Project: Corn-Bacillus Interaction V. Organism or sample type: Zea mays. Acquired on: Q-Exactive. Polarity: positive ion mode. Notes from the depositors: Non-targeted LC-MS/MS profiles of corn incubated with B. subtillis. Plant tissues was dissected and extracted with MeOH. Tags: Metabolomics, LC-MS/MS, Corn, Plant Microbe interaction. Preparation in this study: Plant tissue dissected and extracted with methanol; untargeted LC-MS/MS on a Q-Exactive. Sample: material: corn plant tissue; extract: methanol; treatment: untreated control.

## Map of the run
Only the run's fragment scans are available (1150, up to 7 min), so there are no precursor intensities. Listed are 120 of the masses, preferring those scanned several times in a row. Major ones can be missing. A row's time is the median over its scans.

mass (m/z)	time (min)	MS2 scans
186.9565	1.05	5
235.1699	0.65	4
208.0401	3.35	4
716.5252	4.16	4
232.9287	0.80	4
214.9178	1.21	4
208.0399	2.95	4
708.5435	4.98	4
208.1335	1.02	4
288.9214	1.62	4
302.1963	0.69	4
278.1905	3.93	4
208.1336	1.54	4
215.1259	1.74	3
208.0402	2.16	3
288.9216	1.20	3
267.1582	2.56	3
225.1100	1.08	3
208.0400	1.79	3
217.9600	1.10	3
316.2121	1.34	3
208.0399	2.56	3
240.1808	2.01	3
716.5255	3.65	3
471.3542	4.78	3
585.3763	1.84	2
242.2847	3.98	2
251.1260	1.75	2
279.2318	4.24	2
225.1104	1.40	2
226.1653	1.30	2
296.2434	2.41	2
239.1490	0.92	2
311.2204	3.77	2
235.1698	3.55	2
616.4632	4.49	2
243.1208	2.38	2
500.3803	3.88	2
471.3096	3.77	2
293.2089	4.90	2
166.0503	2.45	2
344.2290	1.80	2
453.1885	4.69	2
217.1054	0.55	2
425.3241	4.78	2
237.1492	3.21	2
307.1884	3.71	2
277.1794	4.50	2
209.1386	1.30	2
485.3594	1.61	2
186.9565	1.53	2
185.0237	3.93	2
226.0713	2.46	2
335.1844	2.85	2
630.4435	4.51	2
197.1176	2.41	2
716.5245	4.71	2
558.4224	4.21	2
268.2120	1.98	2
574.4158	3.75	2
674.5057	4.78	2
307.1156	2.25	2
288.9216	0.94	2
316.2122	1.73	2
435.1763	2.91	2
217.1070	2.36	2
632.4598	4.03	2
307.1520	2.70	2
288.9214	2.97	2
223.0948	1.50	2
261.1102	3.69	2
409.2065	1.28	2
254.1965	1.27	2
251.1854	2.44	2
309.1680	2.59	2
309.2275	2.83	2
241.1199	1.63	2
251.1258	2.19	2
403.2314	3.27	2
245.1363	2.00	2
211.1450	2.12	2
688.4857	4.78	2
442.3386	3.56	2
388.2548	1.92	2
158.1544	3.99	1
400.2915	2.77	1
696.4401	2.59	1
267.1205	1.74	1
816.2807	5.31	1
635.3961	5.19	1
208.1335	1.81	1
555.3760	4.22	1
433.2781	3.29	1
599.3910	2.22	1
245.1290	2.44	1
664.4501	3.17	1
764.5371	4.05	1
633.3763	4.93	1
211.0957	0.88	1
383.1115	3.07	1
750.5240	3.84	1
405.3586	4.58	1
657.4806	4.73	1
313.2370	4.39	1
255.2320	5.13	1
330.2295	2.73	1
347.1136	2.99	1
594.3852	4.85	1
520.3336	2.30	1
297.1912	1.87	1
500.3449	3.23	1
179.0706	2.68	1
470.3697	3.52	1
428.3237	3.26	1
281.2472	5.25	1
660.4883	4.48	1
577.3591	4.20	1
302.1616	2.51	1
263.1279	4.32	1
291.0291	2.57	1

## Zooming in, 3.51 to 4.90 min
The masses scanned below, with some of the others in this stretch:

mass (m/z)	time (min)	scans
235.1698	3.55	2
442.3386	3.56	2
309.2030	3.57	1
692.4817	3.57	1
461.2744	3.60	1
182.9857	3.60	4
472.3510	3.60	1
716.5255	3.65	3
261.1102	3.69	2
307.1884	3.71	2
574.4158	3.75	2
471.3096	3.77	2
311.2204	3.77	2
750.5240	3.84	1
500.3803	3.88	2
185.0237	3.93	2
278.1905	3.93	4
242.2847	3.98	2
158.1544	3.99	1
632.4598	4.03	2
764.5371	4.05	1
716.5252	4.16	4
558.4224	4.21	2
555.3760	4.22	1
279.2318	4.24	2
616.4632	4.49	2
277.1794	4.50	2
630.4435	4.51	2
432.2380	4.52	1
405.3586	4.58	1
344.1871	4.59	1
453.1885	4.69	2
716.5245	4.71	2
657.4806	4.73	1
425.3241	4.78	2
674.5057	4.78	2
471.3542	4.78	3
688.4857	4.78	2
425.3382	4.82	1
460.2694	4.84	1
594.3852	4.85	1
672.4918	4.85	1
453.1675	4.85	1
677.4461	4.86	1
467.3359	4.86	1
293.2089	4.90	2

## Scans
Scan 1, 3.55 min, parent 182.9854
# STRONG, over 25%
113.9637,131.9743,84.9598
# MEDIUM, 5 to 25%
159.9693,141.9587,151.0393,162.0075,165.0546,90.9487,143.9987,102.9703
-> Likely inorganic or metal-containing ion.

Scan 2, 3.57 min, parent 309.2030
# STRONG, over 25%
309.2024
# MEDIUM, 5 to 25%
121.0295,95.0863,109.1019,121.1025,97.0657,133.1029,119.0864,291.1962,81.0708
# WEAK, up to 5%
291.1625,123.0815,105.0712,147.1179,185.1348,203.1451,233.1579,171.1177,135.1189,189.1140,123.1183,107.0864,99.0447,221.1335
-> Fragments with one fitting formula: 109.1019 C8H13+, 107.0864 C8H11+, 99.0447 C5H7O2+, 95.0863 C7H11+. Formula: undetermined. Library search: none.

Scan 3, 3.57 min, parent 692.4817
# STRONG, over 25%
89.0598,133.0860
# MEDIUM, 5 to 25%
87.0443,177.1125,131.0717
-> Tentative composition C32H70NO14+. Class: Organooxygen compounds.
Fragment ions: 177.1125: C8H17O4+ | 133.0860: C6H13O3+ | 89.0598: C4H9O2+ | 87.0443: C4H7O2+
Ranked candidates for C32H66O14 [M+NH4]+: 0.10 CC(CO)OCC(C)OCC(C)OCC(C)OCC(C)OCC(C)OCCOCCOCCOCCOCCOCCOCCO (in silico) | 0.90 not listed

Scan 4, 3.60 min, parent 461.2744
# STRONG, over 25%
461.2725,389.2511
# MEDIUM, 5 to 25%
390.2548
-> C21H42NaO9+; most likely C21H42O9 as [M+Na]+. No structure assigned.
Fragment ions: 461.2725: precursor | 389.2511: C18H38NaO7+ (loss of C3H4O2)
Ranked candidates for C21H42O9 [M+Na]+: 0.24 CC(O)COC(C)COC(C)COC(C)COC(C)COC(C)COCCC(=O)O | 0.11 CC(O)COC(C)COC(C)COC(C)COC(C)COC(C)COC(C)C(=O)O (in silico) | 0.65 not listed

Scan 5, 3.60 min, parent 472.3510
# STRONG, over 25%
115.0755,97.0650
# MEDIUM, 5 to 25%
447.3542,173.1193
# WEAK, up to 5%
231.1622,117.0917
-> Fragments with one fitting formula: 115.0755 C6H11O2+, 97.0650 C6H9O+. Formula: undetermined. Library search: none.

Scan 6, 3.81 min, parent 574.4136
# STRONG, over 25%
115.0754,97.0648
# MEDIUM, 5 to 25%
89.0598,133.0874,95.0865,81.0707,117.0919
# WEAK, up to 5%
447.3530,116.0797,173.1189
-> C27H60NO11+; most likely C27H56O11 as [M+NH4]+. No structure assigned. A better scan would help confirm this.
Fragment ions: 117.0919: C6H13O2+ | 115.0754: C6H11O2+ | 97.0648: C6H9O+ | 95.0865: C7H11+ | 89.0598: C4H9O2+ | 81.0707: C6H9+
Ranked candidates for C27H56O11 [M+NH4]+: 0.10 CC(CO)OCC(C)OCC(C)OCC(C)OCC(C)OCC(C)OCC(C)OCCOCCOCCO (in silico) | 0.90 not listed

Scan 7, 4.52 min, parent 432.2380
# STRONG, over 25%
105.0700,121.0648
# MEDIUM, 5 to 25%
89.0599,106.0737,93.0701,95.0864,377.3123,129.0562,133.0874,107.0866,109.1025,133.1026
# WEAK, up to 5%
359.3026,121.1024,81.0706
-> C24H34NO6+; most likely C24H30O6 as [M+NH4]+. No structure assigned. A better scan would help confirm this.
Fragment ions: 121.0648: C8H9O+ | 105.0700: C8H9+ | 95.0864: C7H11+ | 93.0701: C7H9+ | 81.0706: C6H9+

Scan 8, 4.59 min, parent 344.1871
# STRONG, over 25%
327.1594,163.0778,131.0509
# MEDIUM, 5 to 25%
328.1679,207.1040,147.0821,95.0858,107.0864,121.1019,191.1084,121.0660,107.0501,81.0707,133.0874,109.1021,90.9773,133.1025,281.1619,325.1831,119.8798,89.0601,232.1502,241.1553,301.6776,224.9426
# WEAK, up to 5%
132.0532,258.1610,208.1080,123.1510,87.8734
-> Precursor loses NH3 to 327.1594. Fragments with one fitting formula: 121.1019 C9H13+, 95.0858 C7H11+, 89.0601 C4H9O2+. Formula: undetermined. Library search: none.

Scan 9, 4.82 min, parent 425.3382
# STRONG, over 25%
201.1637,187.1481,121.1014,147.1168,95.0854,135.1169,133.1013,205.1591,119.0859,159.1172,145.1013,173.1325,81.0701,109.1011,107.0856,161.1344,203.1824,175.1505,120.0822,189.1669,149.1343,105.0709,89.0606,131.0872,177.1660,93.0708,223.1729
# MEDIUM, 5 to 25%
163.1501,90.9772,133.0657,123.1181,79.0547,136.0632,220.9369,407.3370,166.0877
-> Fragments with one fitting formula: 173.1325 C13H17+, 159.1172 C12H15+, 147.1168 C11H15+, 145.1013 C11H13+, 135.1169 C10H15+, 133.1013 C10H13+, 121.1014 C9H13+, 119.0859 C9H11+, 109.1011 C8H13+, 107.0856 C8H11+, 95.0854 C7H11+, 81.0701 C6H9+, 79.0547 C6H7+. Candidate ion formulas, none certain: C24H45N2O4+ 0.41. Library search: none.

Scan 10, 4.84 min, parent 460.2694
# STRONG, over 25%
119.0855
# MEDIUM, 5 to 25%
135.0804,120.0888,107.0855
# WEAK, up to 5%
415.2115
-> C26H38NO6+; most likely C26H34O6 as [M+NH4]+. No structure assigned. A better scan would help confirm this.
Fragment ions: 415.2115: C24H31O6+ (loss of C2H7N) | 135.0804: C9H11O+ | 119.0855: C9H11+ | 107.0855: C8H11+

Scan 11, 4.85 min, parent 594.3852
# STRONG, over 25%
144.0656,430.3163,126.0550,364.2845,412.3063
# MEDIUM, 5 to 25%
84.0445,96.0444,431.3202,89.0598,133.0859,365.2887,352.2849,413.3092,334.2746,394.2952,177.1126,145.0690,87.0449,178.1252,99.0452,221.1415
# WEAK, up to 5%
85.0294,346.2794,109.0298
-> C29H56NO11+; most likely C29H55NO11 as [M+H]+. No structure assigned.
Fragment ions: 430.3163: C23H44NO6+ | 412.3063: C23H42NO5+ | 352.2849: C21H38NO3+ | 177.1126: C8H17O4+ | 144.0656: C6H10NO3+ | 133.0859: C6H13O3+ | 126.0550: C6H8NO2+ | 96.0444: C5H6NO+ | 89.0598: C4H9O2+ | 87.0449: C4H7O2+ | 85.0294: C4H5O2+ | 84.0445: C4H6NO+

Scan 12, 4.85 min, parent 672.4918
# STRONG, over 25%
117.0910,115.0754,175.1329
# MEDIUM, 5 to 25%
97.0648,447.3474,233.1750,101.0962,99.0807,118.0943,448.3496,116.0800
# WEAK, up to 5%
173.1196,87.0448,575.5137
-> C33H70NO12+; most likely C33H66O12 as [M+NH4]+. No structure assigned.
Fragment ions: 233.1750: C12H25O4+ | 175.1329: C9H19O3+ | 117.0910: C6H13O2+ | 115.0754: C6H11O2+ | 101.0962: C6H13O+ | 99.0807: C6H11O+ | 97.0648: C6H9O+ | 87.0448: C4H7O2+
Ranked candidates for C33H66O12 [M+NH4]+: 0.13 CC(O)COC(C)COC(C)COC(C)COC(C)COC(C)COC(C)COC(C)COC(C)COC(C)COCC1CO1 (in silico) | 0.87 not listed

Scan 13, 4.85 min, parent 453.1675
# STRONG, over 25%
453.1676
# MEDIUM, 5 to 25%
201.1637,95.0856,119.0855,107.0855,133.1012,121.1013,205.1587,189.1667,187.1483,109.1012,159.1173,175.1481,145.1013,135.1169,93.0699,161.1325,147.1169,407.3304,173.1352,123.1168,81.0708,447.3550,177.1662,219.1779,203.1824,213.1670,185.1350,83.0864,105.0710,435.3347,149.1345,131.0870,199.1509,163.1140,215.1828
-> Fragments with one fitting formula: 161.1325 C12H17+, 159.1173 C12H15+, 147.1169 C11H15+, 145.1013 C11H13+, 135.1169 C10H15+, 133.1012 C10H13+, 123.1168 C9H15+, 121.1013 C9H13+, 119.0855 C9H11+, 109.1012 C8H13+, 107.0855 C8H11+, 95.0856 C7H11+, 93.0699 C7H9+. Formula: undetermined. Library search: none.

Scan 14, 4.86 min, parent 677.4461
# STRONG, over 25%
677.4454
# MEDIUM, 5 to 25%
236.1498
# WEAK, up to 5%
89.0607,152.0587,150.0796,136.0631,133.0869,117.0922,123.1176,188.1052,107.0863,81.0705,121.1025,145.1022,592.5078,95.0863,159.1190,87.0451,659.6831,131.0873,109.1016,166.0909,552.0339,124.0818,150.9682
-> Appears at about the same time as scan 12, and together they fit one molecule, C33H66O12, as [M+NH4]+ there and [M+Na]+ here. So this ion is probably C33H66NaO12+.

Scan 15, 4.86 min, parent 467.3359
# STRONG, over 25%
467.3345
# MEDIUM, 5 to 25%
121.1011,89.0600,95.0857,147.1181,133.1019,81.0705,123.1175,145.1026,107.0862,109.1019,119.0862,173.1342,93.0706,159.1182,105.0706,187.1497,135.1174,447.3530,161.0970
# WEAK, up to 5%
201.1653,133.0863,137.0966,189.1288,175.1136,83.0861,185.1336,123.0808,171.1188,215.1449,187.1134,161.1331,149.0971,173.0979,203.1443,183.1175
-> Fragments with one fitting formula: 161.1331 C12H17+, 137.0966 C9H13O+, 135.1174 C10H15+, 133.1019 C10H13+, 133.0863 C6H13O3+, 123.1175 C9H15+, 123.0808 C8H11O+, 121.1011 C9H13+, 119.0862 C9H11+, 109.1019 C8H13+, 107.0862 C8H11+, 105.0706 C8H9+, 95.0857 C7H11+, 93.0706 C7H9+, 89.0600 C4H9O2+, 83.0861 C6H11+, 81.0705 C6H9+. Possible markers: 133.0863 (polyethylene glycol unit), 89.0600 (polyethylene glycol unit). Formula: undetermined. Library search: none.

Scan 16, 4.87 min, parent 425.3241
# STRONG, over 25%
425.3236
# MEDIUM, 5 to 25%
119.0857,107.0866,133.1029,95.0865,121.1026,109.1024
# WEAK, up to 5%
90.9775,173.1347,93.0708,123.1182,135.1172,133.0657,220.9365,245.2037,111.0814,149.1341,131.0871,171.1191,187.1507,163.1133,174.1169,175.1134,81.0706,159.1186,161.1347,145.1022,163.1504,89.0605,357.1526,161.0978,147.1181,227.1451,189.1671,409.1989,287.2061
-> Tentative composition C23H46NaO5+. A better scan would help confirm this.

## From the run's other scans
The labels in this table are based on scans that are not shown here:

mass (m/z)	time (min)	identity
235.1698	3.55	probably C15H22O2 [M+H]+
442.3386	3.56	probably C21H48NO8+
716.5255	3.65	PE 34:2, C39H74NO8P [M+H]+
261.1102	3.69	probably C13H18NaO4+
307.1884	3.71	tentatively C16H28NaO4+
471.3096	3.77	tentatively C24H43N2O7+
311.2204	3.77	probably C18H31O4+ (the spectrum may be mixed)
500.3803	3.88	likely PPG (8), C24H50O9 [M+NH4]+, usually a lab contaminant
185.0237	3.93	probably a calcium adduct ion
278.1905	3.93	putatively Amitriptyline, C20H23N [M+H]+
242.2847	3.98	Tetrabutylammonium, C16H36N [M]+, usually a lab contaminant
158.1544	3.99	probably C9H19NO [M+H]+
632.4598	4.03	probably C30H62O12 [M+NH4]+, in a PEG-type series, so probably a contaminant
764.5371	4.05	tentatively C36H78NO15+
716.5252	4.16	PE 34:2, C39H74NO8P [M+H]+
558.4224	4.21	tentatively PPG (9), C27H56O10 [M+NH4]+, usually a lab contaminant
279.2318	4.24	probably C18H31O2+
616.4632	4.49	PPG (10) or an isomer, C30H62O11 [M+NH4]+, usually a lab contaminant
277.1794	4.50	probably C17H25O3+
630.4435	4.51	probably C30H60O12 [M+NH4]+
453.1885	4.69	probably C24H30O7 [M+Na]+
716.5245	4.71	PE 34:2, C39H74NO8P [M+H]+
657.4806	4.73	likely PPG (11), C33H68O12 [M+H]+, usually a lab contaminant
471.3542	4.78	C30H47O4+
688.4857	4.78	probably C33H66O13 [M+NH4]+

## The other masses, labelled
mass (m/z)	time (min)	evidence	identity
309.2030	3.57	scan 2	no label
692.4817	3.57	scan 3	tentatively C32H70NO14+, in a PEG-type series, so probably a contaminant
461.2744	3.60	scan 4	probably C21H42O9 [M+Na]+
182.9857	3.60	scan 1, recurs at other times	probably an inorganic or metal-containing ion (perhaps background, or a peak's tail)
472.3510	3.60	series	likely a PEG-type polymer or detergent, one of a series with steps of C2H4O
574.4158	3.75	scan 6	probably C27H56O11 [M+NH4]+
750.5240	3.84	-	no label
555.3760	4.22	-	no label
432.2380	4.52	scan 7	probably C24H30O6 [M+NH4]+
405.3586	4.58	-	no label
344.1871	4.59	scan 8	no label
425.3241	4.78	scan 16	tentatively C23H46NaO5+
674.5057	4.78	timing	probably [M+NH4]+ of the molecule that gives 657.4806 (likely PPG (11)), usually a lab contaminant
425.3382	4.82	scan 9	no label
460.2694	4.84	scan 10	probably C26H34O6 [M+NH4]+
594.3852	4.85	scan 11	probably C29H55NO11 [M+H]+
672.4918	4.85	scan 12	probably C33H66O12 [M+NH4]+
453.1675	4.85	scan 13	no label
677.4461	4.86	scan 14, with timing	probably [M+Na]+ of the molecule that gives 672.4918 (C33H66O12)
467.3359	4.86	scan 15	no label
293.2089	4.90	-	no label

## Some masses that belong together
- At 4.73 min, 2 masses probably come from one molecule, likely PPG (11) (C33H68O12), usually a lab contaminant: 657.4806 [M+H]+ and 674.5057 [M+NH4]+.
- At 4.85 min, 2 masses probably come from one molecule, C33H66O12: 672.4918 [M+NH4]+ and 677.4461 [M+Na]+.